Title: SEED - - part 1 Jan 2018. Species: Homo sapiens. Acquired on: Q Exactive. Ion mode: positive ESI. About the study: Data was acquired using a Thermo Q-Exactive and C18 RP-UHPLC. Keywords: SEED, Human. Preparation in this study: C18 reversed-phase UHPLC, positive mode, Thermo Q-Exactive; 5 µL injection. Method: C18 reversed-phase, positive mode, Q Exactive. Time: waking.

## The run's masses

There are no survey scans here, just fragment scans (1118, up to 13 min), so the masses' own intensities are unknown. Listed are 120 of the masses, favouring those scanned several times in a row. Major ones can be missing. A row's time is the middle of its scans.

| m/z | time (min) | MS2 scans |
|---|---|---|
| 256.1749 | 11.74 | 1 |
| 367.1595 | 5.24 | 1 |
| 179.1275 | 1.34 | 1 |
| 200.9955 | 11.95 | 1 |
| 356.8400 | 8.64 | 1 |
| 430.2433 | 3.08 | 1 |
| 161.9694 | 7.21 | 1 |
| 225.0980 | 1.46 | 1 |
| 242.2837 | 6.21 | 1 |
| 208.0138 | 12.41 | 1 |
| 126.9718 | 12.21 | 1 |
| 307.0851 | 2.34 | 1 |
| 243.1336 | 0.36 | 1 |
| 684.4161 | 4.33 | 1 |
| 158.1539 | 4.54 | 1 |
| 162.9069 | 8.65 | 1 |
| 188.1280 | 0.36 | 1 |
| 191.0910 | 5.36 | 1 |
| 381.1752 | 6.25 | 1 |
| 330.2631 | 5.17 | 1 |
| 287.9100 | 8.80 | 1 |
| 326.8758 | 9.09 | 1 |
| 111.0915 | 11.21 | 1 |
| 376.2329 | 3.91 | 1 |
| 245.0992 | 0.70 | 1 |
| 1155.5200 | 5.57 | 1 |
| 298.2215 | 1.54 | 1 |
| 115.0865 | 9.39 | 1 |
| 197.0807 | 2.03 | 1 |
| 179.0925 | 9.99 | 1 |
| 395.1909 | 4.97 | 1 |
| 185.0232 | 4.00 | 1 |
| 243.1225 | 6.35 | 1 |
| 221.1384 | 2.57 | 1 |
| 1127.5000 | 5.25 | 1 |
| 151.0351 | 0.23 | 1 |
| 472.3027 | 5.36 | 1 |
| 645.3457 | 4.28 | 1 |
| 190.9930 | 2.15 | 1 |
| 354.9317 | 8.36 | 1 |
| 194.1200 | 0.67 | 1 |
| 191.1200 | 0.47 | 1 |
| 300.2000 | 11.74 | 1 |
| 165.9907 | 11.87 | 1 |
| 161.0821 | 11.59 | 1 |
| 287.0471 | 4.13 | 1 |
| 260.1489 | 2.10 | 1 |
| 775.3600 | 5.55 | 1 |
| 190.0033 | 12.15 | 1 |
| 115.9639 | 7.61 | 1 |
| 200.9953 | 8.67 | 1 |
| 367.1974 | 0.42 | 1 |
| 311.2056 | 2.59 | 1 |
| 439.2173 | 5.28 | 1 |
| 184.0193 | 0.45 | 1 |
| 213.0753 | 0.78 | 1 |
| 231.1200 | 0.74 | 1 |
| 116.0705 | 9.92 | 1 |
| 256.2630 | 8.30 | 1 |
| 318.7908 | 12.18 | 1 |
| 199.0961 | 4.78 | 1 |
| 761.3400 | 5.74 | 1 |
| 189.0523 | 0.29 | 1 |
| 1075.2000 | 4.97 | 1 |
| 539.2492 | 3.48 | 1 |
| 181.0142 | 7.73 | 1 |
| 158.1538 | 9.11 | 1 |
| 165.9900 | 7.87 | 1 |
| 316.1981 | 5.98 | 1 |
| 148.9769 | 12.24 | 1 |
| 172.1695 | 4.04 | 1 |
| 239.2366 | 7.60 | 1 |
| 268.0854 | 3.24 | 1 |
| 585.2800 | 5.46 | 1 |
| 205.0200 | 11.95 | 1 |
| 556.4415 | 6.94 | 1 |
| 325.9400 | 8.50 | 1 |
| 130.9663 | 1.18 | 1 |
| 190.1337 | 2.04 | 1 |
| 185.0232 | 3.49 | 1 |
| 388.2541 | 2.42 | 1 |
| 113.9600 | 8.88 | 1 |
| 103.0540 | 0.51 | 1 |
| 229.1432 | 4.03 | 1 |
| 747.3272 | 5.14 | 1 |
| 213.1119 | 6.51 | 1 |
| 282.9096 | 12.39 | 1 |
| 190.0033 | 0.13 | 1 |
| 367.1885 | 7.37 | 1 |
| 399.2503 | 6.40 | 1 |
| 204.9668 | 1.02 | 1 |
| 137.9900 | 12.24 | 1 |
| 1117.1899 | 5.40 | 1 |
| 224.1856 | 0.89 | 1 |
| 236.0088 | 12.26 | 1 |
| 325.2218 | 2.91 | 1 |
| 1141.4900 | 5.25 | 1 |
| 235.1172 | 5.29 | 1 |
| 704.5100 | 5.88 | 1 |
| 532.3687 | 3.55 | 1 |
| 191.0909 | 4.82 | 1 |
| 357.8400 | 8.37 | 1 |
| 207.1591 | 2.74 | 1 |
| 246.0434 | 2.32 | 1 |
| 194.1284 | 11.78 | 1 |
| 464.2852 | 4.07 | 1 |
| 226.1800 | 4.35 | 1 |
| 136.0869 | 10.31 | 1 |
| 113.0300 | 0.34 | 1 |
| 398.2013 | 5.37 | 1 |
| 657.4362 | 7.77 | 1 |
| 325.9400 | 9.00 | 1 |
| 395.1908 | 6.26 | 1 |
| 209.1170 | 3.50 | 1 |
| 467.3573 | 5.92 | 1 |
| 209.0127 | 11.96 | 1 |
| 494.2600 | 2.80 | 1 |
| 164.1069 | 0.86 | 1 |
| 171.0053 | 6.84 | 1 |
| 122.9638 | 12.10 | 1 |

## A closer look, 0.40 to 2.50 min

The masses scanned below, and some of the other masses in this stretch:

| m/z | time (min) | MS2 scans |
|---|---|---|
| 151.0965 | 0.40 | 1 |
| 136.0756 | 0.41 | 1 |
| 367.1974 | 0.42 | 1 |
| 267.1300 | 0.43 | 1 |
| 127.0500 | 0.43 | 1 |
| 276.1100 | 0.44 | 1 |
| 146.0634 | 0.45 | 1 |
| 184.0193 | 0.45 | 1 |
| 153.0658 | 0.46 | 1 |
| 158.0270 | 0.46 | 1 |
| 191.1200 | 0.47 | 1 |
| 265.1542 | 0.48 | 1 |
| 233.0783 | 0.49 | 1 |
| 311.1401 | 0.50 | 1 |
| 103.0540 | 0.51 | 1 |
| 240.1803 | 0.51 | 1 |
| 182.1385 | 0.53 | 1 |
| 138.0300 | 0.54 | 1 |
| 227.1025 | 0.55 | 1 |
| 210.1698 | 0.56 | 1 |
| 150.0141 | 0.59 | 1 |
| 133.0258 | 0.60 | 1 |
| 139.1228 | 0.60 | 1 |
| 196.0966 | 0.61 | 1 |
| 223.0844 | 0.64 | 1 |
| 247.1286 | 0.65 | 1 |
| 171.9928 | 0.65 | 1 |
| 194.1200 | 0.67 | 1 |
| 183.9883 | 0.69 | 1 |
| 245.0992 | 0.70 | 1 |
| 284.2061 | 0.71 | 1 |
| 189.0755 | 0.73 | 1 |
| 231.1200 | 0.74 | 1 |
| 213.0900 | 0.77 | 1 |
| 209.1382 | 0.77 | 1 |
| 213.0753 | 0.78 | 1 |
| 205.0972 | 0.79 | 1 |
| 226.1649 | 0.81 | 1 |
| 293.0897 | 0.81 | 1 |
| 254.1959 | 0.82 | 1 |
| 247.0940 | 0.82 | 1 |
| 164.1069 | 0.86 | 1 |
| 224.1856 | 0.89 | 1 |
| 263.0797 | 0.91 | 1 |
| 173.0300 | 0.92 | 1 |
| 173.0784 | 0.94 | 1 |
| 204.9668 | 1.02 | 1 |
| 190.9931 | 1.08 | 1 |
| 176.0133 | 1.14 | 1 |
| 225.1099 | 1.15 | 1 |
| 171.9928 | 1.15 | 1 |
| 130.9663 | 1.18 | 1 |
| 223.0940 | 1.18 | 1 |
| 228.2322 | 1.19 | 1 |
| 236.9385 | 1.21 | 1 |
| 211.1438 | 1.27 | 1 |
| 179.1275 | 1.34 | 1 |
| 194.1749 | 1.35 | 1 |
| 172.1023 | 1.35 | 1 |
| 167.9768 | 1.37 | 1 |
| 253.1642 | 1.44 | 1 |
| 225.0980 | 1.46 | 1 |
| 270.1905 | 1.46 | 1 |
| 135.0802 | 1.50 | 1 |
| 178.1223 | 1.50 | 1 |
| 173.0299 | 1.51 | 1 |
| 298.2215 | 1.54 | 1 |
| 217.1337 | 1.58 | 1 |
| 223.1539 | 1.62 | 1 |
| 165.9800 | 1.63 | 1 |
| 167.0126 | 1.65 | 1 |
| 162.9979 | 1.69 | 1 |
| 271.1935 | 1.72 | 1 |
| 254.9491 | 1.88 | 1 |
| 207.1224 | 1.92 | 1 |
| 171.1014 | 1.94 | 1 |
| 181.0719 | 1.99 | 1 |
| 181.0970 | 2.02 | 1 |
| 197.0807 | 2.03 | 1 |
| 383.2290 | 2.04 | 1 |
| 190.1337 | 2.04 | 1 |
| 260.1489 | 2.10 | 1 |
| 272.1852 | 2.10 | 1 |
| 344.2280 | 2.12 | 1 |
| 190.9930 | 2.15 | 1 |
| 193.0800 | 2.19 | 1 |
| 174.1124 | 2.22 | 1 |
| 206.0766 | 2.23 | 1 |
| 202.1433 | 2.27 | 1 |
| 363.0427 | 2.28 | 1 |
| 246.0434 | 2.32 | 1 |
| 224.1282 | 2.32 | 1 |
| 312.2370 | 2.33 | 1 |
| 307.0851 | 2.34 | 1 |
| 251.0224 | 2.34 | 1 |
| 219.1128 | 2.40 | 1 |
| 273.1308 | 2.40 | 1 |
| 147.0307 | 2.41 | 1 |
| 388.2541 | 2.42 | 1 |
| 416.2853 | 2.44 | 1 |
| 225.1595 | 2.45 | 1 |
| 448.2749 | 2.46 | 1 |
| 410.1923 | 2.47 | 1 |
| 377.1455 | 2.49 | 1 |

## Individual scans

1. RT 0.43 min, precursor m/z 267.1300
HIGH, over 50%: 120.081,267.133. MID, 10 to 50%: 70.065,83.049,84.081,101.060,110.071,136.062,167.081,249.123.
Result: Tentative composition C11H20N2NaO4+. This ion alone may not settle the call. (p = 0.79).
Fragment ions:
  267.133 C11H20N2NaO4+ (precursor)
  167.081 C8H11N2O2+
  120.081 C8H10N+
  101.060 C5H9O2+
  84.081 C5H10N+
  83.049 C5H7O+
  70.065 C4H8N+

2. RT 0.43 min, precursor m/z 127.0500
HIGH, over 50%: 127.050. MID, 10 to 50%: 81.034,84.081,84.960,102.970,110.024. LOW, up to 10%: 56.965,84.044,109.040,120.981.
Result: Ion formula C5H7N2O2+; adduct and structure open.

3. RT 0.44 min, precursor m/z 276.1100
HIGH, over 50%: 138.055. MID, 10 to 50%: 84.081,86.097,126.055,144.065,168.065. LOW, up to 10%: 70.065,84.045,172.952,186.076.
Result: Fragments with one fitting formula: 144.065 C6H10NO3+, 138.055 C7H8NO2+, 126.055 C6H8NO2+, 86.097 C5H12N+, 84.081 C5H10N+, 84.045 C4H6NO+, 70.065 C4H8N+.

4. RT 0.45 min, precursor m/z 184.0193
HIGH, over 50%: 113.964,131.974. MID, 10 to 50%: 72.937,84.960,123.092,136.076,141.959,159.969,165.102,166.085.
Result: No annotation.

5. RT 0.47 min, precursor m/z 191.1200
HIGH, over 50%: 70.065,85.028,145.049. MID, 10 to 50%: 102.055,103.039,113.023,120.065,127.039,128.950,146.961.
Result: Fragments with one fitting formula: 70.065 C4H8N+. Commonly read as 70.065 (proline immonium), though other structures fit.

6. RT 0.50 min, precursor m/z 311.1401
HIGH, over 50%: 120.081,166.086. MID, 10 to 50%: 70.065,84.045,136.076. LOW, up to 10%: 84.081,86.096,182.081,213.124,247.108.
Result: Formula candidates: C18H19N2O3+, score 0.13. Fragments with one fitting formula: 136.076 C8H10NO+, 120.081 C8H10N+, 84.081 C5H10N+, 84.045 C4H6NO+, 70.065 C4H8N+. Commonly read as 136.076 (tyrosine immonium), 120.081 (phenylalanine immonium), 70.065 (proline immonium), though other structures fit.

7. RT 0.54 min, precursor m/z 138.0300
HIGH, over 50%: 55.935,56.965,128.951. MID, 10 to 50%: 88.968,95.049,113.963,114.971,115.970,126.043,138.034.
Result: Not annotated.

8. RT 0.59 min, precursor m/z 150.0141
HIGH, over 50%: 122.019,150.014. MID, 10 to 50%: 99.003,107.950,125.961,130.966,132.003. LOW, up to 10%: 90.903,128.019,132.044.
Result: Losses from the precursor: H2O to 132.003, CO to 122.019.

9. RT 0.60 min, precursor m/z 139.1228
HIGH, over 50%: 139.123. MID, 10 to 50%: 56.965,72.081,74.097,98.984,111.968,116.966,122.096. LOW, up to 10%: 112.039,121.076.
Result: Ion formula C8H15N2+; adduct and structure open.

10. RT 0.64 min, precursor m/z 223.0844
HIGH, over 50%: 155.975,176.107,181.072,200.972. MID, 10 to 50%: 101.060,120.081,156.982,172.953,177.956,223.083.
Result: Tentative composition C9H16KN2O2+. This ion alone may not settle the call. Much of the strong signal is not assigned to this ion.

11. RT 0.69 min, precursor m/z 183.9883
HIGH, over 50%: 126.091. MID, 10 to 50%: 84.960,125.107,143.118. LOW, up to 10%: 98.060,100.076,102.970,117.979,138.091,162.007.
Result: Reads as inorganic or metal-containing ion. This scan alone may not settle the call. (p = 0.78)

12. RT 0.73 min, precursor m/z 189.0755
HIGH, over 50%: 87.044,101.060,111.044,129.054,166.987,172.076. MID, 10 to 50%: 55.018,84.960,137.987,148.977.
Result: Losses from the precursor: C2H4O2 to 129.054. Fragments with one fitting formula: 129.054 C6H9O3+, 111.044 C6H7O2+, 101.060 C5H9O2+, 87.044 C4H7O2+, 55.018 C3H3O+.

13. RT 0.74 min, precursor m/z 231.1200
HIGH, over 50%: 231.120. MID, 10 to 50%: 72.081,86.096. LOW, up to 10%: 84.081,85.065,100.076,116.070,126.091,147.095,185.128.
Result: Fragments with one fitting formula: 126.091 C7H12NO+, 86.096 C5H12N+, 84.081 C5H10N+, 72.081 C4H10N+. Commonly read as 86.096 (leucine or isoleucine immonium), though other structures fit.

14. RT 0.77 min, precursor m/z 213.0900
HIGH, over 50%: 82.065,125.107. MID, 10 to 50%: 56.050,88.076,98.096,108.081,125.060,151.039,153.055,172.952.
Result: Tentative composition C6H17N2O4S+. This spectrum alone may not be enough to confirm it.

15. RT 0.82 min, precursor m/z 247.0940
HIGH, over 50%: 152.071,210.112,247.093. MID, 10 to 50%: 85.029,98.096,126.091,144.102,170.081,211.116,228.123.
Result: Ion formula C9H20KO5+; adduct and structure open. This ion alone may not settle the call. Much of the strong signal is not assigned to this ion.

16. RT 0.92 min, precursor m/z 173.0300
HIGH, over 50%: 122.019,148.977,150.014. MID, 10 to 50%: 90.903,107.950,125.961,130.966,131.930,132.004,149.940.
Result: Reads as inorganic or metal-containing ion. (p = 0.80)

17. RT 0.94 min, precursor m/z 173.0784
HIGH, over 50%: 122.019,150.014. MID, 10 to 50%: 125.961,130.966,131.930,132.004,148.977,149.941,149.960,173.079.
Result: Ion formula C6H14NaO4+; adduct and structure open. This ion alone may not settle the call. Much of the strong signal is not assigned to this ion.

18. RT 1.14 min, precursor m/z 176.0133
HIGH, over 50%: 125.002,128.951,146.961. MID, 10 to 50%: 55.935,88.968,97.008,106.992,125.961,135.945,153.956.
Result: Reads as inorganic or metal-containing ion. (p = 0.80)

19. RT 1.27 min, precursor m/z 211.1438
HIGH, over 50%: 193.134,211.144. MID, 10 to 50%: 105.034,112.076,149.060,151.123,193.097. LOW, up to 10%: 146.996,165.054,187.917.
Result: Tentative composition C11H19N2O2+. (p = 0.65).
Fragment ions:
  211.144 C11H19N2O2+ (precursor)
  193.134 C11H17N2O+ loss of H2O
  151.123 C9H15N2+ loss of C2H4O2
  112.076 C6H10NO+ loss of C5H9NO
  105.034 C7H5O+

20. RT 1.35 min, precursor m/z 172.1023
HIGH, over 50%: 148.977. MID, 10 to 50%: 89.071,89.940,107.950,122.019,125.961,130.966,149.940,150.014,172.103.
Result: Unassigned.

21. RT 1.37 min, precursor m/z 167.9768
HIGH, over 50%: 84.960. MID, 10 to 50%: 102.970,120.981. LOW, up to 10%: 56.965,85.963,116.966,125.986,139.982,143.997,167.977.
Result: Reads as inorganic or metal-containing ion. (p = 0.80)

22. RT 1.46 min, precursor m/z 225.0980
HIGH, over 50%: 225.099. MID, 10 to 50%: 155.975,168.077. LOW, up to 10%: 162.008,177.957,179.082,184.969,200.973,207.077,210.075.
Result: Tentative composition C9H13N4O3+. (p = 0.60).
Chance of each structure for C9H12N4O3 [M+H]+:
  Theacrine, Cn1c(=O)c2c(n(C)c1=O)n(C)c(=O)n2C 36%
  none of these 64%
Fragment ions:
  225.099 C9H13N4O3+ (precursor)
  168.077 C7H10N3O2+ loss of C2H3NO

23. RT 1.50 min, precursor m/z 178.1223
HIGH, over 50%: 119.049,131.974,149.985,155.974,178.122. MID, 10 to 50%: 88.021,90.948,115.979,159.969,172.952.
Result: Ion formula C11H16NO+; adduct and structure open. Much of the strong signal is not assigned to this ion.

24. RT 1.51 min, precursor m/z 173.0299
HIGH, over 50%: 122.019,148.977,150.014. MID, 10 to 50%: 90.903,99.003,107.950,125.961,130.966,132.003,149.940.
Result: Reads as inorganic or metal-containing ion. (p = 0.80)

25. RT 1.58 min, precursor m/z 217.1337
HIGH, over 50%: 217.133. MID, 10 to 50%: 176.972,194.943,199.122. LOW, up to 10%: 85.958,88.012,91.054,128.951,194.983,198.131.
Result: Tentative composition C13H17N2O+.

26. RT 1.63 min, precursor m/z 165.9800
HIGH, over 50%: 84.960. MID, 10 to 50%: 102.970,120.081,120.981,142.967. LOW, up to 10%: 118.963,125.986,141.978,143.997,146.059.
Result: Reads as inorganic or metal-containing ion. (p = 0.80)

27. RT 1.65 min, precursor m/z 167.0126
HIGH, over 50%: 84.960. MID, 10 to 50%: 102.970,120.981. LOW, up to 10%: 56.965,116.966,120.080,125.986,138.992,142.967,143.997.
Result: Reads as inorganic or metal-containing ion. (p = 0.80)

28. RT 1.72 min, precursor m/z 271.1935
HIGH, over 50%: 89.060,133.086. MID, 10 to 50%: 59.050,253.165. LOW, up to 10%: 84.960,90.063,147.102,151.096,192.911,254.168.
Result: Fragments with one fitting formula: 59.050 C3H7O+.

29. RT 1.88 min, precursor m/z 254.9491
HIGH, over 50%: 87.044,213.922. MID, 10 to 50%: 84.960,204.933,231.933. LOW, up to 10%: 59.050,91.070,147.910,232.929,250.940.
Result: Reads as inorganic or metal-containing ion. (p = 0.80)

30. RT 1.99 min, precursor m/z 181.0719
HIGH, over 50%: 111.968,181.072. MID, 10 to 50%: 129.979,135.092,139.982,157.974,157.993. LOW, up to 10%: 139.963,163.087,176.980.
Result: Tentative composition C7H9N4O2+. This spectrum alone may not be enough to confirm it. Much of the strong signal is not assigned to this ion.

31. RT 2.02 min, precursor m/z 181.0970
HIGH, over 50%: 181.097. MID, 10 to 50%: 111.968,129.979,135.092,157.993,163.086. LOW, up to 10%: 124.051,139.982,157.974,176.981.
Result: Tentative composition C9H13N2O2+. This scan alone may not settle the call.

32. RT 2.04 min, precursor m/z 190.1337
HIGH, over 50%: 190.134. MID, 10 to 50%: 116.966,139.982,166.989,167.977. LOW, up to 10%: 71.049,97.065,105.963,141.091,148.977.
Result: No annotation.

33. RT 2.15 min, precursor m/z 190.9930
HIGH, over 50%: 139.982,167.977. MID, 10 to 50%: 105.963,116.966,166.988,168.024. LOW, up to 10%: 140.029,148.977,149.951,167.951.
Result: Reads as inorganic or metal-containing ion. (p = 0.80)

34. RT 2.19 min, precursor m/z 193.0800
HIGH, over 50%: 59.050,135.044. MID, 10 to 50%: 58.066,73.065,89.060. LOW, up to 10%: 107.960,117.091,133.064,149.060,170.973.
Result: Fragments with one fitting formula: 89.060 C4H9O2+. Commonly read as 89.060 (polyethylene glycol unit), though other structures fit.

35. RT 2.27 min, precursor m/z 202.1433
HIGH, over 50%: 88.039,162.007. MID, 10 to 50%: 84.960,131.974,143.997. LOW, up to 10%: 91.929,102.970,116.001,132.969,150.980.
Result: Likely formula C10H19NO3 ([M+H]+, ion C10H20NO3+). Much of the strong signal is not assigned to this ion.

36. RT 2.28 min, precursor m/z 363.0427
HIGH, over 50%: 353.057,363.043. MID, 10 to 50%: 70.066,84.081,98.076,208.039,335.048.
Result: Losses from the precursor: CO to 335.048. Fragments with one fitting formula: 84.081 C5H10N+, 70.066 C4H8N+.

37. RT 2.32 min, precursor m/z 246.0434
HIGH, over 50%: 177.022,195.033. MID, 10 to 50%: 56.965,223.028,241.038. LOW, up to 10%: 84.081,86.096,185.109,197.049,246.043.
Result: Probably not a sample metabolite as such: calcium adduct ion, CaC11H12NO3+. (p = 0.63)

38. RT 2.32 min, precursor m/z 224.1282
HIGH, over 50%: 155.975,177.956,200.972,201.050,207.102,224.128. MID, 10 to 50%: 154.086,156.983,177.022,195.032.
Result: Tentative composition C12H18NO3+. Much of the strong signal is not assigned to this ion.

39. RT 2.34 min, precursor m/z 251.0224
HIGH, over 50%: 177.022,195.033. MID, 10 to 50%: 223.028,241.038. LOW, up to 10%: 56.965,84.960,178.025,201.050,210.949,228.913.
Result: Probably not a sample metabolite as such: calcium adduct ion, CaC10H11O5+. (p = 0.95)

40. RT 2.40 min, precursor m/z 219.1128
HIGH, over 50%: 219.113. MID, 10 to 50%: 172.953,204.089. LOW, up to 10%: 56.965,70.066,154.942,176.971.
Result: Likely formula C12H14N2O2 ([M+H]+, ion C12H15N2O2+). (p = 0.70).
Chance of each structure for C12H14N2O2 [M+H]+:
  Quazodine, CCc1ncnc2cc(OC)c(OC)cc12 22%
  4-(4,5-dimethyl-1H-imidazol-2-yl)-2-methoxyphenol, COc1cc(-c2nc(C)c(C)[nH]2)ccc1O 3%
  none of these 75%
Fragment ions:
  219.113 C12H15N2O2+ (precursor)
  204.089 C11H12N2O2+•
  70.066 C4H8N+

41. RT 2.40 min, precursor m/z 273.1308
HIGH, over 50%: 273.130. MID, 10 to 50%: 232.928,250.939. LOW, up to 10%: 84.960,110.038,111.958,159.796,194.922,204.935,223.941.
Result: Reads as inorganic or metal-containing ion. (p = 0.80)

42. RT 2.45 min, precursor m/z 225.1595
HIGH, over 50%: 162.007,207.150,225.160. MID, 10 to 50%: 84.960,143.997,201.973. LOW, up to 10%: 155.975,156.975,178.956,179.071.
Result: Likely formula C12H20N2O2 ([M+H]+, ion C12H21N2O2+).

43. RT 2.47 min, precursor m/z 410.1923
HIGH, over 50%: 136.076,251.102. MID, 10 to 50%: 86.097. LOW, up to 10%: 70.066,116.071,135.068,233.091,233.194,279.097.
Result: Likely formula C19H27N3O7 ([M+H]+, ion C19H28N3O7+). (p = 0.97). Likely class: Polypeptides.
Chance of each structure for C19H27N3O7 [M+H]+:
  Asp-Tyr-Leu, CC(C)CC(NC(=O)C(Cc1ccc(O)cc1)NC(=O)C(N)CC(=O)O)C(=O)O 27%
  Asp-Tyr-Ile, CCC(C)C(NC(=O)C(Cc1ccc(O)cc1)NC(=O)C(N)CC(=O)O)C(=O)O 17%
  none of these 56%
Fragment ions:
  279.097 C13H15N2O5+
  251.102 C12H15N2O4+
  233.091 C12H13N2O3+
  136.076 C8H10NO+
  116.071 C5H10NO2+
  86.097 C5H12N+
  70.066 C4H8N+

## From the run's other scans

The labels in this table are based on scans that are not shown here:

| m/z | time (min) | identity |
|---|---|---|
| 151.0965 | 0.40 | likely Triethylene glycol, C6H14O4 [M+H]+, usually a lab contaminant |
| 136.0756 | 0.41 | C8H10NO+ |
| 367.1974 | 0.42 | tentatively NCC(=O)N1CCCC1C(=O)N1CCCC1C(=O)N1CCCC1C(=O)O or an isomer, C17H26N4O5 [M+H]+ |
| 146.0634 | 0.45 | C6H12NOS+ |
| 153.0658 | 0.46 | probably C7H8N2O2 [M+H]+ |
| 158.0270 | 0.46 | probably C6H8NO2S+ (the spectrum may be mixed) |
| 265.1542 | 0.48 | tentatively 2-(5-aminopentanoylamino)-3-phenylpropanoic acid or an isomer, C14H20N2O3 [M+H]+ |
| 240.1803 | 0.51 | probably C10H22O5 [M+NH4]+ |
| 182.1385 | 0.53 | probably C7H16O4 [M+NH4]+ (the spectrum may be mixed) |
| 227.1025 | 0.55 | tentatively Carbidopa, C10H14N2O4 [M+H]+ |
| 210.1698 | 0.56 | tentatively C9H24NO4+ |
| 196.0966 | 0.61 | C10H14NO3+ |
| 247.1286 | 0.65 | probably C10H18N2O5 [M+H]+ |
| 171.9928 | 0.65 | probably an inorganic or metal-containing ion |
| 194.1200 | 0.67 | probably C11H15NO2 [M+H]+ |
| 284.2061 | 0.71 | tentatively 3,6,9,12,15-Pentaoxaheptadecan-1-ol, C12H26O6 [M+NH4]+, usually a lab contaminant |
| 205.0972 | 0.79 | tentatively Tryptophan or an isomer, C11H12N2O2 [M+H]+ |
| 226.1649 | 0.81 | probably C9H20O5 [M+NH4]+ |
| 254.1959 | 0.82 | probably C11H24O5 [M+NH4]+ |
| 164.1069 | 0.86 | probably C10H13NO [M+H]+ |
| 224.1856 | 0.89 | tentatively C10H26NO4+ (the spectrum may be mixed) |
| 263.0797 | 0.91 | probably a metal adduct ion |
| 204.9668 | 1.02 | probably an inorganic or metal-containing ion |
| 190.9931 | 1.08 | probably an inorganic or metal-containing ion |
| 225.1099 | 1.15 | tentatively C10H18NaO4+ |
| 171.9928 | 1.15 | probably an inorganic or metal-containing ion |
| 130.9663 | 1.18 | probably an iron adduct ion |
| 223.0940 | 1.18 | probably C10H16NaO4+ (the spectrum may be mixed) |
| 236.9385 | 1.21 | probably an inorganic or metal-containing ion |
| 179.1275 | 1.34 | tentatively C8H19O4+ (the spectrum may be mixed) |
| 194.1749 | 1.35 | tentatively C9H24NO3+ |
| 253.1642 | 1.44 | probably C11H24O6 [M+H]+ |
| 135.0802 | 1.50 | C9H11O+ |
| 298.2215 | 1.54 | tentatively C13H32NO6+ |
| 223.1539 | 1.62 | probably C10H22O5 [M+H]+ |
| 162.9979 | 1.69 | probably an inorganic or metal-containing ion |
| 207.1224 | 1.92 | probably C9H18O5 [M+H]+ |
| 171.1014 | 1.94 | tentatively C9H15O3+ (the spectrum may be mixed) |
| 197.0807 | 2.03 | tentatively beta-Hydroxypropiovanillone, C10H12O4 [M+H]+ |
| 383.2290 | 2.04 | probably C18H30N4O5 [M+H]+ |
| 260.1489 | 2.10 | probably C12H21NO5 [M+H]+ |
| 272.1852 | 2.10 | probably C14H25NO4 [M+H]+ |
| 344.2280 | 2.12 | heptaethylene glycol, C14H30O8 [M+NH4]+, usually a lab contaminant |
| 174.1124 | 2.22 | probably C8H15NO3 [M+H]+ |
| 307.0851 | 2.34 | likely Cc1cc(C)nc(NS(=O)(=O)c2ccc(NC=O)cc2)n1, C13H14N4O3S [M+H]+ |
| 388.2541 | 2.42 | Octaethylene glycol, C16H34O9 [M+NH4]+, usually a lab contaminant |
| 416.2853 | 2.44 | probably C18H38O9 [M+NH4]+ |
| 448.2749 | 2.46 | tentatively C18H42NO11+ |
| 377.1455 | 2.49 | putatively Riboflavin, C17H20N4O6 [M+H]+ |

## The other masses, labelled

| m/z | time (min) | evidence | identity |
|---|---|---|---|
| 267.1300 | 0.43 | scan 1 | tentatively C11H20N2NaO4+ |
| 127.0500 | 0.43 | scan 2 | probably C5H7N2O2+ |
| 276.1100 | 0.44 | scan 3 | no label |
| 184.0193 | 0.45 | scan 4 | no label |
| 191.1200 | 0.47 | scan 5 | no label |
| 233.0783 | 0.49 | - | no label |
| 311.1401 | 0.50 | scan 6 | no label |
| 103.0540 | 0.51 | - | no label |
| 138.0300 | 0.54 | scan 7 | no label |
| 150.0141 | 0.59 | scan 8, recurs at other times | no label (perhaps background, or a peak's tail) |
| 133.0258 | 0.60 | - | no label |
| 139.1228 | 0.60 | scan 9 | probably C8H15N2+ |
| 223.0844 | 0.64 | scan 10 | tentatively C9H16KN2O2+ (the spectrum may be mixed) |
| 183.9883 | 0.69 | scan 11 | probably an inorganic or metal-containing ion |
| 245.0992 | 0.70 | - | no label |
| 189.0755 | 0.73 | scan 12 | no label |
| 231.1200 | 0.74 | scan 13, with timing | probably [M+Na]+ of the molecule that gives 226.1649 (C9H20O5) |
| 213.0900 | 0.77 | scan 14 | tentatively C6H17N2O4S+ |
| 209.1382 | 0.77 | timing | probably [M+H]+ of the molecule that gives 226.1649 (C9H20O5) |
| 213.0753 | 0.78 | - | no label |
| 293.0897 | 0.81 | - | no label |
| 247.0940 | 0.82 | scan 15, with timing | probably [M+K]+ of the molecule that gives 226.1649 (C9H20O5) |
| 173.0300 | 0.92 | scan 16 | probably an inorganic or metal-containing ion |
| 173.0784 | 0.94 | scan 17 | probably C6H14NaO4+ (the spectrum may be mixed) |
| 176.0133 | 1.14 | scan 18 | probably an inorganic or metal-containing ion |
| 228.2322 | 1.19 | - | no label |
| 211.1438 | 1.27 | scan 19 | tentatively C11H19N2O2+ |
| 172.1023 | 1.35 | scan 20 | no label |
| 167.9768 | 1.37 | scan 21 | probably an inorganic or metal-containing ion |
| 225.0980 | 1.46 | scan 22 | tentatively C9H13N4O3+ |
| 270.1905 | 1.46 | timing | probably [M+NH4]+ of the molecule that gives 253.1642 (C11H24O6) |
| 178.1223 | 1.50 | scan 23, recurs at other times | probably C11H16NO+ (the spectrum may be mixed) (perhaps background, or a peak's tail) |
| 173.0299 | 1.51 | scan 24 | probably an inorganic or metal-containing ion |
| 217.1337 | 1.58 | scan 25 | tentatively C13H17N2O+ |
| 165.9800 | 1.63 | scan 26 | probably an inorganic or metal-containing ion |
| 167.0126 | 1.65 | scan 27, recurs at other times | probably an inorganic or metal-containing ion (perhaps background, or a peak's tail) |
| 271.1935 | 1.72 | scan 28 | no label |
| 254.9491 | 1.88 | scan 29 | probably an inorganic or metal-containing ion |
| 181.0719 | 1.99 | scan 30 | tentatively C7H9N4O2+ (the spectrum may be mixed) |
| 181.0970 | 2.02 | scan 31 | tentatively C9H13N2O2+ |
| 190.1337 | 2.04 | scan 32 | no label |
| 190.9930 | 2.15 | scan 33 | probably an inorganic or metal-containing ion |
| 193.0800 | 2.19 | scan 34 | no label |
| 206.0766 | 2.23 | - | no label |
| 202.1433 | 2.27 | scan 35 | probably C10H19NO3 [M+H]+ (the spectrum may be mixed) |
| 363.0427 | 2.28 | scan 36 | no label |
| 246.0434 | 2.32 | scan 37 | probably a calcium adduct ion |
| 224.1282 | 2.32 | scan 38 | tentatively C12H18NO3+ (the spectrum may be mixed) |
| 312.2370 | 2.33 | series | probably an ethoxylated polymer, one of a series with steps of C2H4O |
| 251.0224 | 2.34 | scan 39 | probably a calcium adduct ion |
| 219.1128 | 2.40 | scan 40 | probably C12H14N2O2 [M+H]+ |
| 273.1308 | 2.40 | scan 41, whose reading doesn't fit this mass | no label |
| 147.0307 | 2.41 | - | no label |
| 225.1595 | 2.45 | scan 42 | probably C12H20N2O2 [M+H]+ |
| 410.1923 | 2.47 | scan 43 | probably C19H27N3O7 [M+H]+ |

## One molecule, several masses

- At 0.81 min, 4 masses probably come from one molecule, C9H20O5: 226.1649 [M+NH4]+, 209.1382 [M+H]+, 231.1200 [M+Na]+ and 247.0940 [M+K]+.
- At 1.44 min, 2 masses probably come from one molecule, C11H24O6: 253.1642 [M+H]+ and 270.1905 [M+NH4]+.